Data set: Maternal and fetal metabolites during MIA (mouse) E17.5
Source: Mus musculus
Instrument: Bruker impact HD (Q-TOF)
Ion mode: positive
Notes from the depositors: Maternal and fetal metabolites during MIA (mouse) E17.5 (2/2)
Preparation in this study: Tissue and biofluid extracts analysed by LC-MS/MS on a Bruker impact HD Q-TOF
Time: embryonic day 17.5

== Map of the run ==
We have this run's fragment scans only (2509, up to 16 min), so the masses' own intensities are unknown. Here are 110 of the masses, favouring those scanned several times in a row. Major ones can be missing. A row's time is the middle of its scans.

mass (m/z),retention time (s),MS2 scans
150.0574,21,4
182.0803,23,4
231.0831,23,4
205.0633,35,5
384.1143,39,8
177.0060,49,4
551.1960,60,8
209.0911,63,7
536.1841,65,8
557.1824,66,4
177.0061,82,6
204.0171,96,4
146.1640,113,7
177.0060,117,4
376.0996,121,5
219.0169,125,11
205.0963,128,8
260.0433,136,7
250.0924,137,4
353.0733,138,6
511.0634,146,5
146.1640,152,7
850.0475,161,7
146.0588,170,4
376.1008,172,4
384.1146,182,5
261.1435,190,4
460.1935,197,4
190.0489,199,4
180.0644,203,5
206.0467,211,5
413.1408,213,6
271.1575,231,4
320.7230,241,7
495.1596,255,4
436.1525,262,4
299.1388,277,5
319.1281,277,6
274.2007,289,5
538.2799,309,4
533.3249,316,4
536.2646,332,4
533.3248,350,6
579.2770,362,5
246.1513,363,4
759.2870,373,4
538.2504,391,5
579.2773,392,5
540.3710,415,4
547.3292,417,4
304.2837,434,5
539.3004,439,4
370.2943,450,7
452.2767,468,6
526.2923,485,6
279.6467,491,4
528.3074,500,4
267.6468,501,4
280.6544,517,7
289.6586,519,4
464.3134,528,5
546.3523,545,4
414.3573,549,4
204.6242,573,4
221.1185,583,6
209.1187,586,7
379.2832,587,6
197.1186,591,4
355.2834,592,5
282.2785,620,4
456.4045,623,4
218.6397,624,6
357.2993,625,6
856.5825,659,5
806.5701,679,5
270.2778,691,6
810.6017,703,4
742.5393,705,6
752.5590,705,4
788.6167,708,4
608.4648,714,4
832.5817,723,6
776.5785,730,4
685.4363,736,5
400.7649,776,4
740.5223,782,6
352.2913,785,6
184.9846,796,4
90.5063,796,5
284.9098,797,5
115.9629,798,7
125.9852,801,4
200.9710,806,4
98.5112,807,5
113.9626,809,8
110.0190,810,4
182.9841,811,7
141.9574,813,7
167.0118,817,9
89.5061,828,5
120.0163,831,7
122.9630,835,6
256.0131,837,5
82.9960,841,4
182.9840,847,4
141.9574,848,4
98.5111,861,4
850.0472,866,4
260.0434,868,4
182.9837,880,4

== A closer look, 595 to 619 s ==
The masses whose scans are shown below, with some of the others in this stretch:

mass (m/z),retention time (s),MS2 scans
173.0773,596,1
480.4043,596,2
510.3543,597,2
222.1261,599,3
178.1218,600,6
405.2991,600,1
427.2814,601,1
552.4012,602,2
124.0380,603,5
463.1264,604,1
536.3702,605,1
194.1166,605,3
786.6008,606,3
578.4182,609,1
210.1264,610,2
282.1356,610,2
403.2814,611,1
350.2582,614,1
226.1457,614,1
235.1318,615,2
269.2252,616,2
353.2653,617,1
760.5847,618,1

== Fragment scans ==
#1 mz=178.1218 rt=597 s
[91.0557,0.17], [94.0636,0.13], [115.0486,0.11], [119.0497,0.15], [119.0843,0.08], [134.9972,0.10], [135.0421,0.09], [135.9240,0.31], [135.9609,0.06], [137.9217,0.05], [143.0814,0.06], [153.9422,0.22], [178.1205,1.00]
Ion formula probably C11H16NO+. A better scan would help confirm this.

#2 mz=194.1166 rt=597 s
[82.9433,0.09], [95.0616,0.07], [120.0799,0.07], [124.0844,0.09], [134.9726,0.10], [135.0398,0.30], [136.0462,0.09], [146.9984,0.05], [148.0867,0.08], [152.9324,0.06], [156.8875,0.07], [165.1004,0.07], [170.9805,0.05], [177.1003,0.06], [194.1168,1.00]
Ion formula probably C11H16NO2+. A better scan would help confirm this.

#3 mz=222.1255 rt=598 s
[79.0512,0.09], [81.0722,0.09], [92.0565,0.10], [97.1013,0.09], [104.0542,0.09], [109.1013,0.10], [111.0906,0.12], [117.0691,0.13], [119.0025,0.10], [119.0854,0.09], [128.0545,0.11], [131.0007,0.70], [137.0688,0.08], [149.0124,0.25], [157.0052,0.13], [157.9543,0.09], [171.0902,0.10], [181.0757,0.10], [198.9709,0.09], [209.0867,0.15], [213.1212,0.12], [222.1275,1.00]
Low-mass fragments fit 119.0854 C9H11+, 117.0691 C9H9+, 109.1013 C8H13+, 97.1013 C7H13+.

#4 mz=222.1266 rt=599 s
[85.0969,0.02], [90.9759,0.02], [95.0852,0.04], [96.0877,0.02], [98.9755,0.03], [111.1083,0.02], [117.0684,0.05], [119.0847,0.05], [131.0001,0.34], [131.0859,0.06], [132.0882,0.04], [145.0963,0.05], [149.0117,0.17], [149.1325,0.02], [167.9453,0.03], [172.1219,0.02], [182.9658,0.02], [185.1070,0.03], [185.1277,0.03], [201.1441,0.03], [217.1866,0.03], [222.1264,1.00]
Low-mass fragments fit 149.1325 C11H17+, 145.0963 C6H13N2O2+, 95.0852 C7H11+.

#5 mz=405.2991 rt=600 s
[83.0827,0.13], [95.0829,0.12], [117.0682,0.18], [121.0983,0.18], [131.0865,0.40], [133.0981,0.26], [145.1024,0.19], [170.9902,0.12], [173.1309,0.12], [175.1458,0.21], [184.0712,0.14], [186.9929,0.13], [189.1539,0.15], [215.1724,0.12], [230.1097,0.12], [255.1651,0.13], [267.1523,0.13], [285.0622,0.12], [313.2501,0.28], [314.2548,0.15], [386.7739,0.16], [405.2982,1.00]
Low-mass fragments fit 173.1309 C13H17+.

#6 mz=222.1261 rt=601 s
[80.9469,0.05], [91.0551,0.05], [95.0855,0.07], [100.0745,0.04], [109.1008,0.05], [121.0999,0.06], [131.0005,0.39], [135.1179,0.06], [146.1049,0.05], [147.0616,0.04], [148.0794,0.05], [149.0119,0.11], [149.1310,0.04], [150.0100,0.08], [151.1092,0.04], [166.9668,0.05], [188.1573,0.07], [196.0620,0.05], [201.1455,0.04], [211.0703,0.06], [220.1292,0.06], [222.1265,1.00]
Low-mass fragments fit 95.0855 C7H11+.

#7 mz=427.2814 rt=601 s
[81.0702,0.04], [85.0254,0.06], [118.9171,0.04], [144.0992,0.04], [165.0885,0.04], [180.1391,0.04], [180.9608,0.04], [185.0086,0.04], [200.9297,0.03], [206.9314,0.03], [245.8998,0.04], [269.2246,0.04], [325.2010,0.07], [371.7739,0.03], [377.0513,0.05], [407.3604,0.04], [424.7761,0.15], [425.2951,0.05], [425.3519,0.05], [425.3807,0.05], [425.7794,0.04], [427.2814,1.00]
Low-mass fragments fit 81.0702 C6H9+.

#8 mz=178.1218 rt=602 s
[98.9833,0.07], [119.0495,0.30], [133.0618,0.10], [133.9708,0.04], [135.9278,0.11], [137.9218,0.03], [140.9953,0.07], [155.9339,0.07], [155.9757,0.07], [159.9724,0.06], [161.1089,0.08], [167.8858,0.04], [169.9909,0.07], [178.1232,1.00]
Ion formula probably C11H16NO+. A better scan would help confirm this.

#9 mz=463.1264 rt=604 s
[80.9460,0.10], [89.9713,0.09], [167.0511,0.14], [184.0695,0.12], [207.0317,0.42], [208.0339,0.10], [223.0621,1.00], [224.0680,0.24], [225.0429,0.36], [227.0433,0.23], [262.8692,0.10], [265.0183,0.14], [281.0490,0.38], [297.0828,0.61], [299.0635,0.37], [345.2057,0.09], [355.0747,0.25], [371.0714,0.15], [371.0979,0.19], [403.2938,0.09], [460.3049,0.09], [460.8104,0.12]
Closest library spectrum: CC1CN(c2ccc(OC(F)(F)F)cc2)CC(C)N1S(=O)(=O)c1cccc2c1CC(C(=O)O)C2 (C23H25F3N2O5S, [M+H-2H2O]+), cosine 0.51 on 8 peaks; too weak to name it.

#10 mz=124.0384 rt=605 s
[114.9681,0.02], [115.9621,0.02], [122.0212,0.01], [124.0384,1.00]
Ion formula probably C6H6NO2+. A better scan would help confirm this.

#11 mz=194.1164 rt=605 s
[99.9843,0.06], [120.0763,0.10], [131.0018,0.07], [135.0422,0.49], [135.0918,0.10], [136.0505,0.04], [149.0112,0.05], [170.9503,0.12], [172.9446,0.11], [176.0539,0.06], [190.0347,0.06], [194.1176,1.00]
Ion formula C11H16NO2+; adduct and structure open. A better scan would help confirm this.

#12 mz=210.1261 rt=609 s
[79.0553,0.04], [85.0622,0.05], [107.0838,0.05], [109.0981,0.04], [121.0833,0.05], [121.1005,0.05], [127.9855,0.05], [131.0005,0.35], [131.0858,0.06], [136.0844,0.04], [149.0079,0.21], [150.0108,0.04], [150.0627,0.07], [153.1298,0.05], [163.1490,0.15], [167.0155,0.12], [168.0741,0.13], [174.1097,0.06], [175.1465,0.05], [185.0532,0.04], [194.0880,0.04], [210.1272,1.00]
Low-mass fragments fit 121.1005 C9H13+.

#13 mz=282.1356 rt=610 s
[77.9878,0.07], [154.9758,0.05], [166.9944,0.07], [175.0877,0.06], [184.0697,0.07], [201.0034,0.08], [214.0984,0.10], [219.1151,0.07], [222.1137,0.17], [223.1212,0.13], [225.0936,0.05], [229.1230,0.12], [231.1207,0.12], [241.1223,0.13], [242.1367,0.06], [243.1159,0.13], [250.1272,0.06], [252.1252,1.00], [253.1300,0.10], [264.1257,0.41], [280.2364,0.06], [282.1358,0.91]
Candidate ion formulas, none certain: C11H24NO5S+, score 0.10; C14H21ClN3O+, score 0.08. Mass differences fit CH2O to 252.1252, C2H4O2 to 222.1137.

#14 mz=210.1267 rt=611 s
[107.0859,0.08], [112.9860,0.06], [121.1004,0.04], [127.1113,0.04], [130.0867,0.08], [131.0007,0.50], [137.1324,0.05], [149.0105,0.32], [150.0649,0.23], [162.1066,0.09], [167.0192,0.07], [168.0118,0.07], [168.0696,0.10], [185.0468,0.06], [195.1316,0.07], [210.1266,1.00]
Low-mass fragments fit 137.1324 C10H17+.

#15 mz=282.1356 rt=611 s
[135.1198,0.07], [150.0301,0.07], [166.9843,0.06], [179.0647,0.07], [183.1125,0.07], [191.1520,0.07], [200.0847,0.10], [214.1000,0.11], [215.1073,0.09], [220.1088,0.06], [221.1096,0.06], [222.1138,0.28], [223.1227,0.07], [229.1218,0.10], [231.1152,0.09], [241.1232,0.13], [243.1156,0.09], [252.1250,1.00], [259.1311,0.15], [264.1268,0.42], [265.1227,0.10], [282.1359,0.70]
Mass differences fit CH2O to 252.1250, C2H4O2 to 222.1138.

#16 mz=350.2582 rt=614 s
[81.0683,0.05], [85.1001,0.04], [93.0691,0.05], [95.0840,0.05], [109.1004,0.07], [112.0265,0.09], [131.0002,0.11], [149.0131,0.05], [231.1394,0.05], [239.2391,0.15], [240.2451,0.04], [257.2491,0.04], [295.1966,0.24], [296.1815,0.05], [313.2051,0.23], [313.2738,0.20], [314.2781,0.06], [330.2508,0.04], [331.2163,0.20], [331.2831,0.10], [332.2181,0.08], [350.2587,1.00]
Mass differences fit HF to 330.2508. Low-mass fragments fit 109.1004 C8H13+, 93.0691 C7H9+, 85.1001 C6H13+.

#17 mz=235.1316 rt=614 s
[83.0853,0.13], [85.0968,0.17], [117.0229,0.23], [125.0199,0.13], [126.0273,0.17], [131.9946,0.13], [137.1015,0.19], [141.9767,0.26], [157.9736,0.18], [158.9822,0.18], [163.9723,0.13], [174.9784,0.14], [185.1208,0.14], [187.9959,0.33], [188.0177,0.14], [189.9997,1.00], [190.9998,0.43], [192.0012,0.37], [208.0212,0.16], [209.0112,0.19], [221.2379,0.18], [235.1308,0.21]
Low-mass fragments fit 83.0853 C6H11+.

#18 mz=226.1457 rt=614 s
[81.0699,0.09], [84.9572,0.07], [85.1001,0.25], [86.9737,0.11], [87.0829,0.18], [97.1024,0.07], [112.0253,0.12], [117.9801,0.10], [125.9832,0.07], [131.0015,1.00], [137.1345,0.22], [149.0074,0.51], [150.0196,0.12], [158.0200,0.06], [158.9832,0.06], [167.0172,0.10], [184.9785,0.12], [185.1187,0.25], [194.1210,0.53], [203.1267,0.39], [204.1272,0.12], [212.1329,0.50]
Low-mass fragments fit 81.0699 C6H9+.

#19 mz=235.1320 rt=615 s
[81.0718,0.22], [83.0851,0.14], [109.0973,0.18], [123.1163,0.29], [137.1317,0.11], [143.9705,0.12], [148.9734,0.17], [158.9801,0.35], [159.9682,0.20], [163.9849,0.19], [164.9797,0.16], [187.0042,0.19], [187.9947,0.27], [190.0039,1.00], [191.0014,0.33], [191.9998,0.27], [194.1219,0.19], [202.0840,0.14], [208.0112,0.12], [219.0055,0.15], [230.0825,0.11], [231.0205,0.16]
Low-mass fragments fit 137.1317 C10H17+, 123.1163 C9H15+, 83.0851 C6H11+.

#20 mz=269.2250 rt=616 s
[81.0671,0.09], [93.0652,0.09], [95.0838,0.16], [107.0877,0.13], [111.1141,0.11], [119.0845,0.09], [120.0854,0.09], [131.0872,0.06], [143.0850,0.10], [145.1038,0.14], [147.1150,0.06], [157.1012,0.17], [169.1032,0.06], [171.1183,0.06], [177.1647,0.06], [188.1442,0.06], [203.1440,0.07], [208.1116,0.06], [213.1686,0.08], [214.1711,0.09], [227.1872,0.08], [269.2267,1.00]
Ion formula probably C20H29+. A better scan would help confirm this.

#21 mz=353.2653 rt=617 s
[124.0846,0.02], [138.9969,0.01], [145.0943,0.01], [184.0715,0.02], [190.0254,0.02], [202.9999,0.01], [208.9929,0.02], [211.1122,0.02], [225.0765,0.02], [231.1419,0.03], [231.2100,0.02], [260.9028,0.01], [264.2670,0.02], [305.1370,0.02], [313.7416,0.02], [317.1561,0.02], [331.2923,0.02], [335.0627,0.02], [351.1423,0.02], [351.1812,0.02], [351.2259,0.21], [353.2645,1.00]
Ion formula C19H38NaO4+; adduct and structure open. Another ion of the same compound would help confirm this.

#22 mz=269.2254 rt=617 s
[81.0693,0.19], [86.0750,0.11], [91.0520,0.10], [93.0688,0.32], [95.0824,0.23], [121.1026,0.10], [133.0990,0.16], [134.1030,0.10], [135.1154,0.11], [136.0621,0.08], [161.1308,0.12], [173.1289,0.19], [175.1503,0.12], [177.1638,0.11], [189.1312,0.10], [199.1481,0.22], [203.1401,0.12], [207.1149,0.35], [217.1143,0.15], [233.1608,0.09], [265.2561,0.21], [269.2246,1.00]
Ion formula probably C20H29+.

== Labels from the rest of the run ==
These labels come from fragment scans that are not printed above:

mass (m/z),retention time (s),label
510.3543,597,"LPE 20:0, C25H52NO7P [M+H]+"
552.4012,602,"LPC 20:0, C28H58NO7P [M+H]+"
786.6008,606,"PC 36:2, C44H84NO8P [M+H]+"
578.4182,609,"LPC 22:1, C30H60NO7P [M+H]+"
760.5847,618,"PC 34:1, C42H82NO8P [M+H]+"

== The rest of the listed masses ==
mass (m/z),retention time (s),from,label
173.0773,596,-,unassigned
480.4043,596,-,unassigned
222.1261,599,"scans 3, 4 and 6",unassigned
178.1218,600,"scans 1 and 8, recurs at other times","tentatively C11H16NO+ (perhaps background, or a peak's tail)"
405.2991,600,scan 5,unassigned
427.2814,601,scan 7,unassigned
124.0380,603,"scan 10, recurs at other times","tentatively C6H6NO2+ (perhaps background, or a peak's tail)"
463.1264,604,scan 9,unassigned
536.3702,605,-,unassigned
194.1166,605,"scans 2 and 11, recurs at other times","tentatively C11H16NO2+ (perhaps background, or a peak's tail)"
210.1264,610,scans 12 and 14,unassigned
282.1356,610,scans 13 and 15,unassigned
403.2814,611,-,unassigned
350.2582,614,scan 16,unassigned
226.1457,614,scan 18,unassigned
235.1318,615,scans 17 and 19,unassigned
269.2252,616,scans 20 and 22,tentatively C20H29+
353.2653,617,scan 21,probably C19H38NaO4+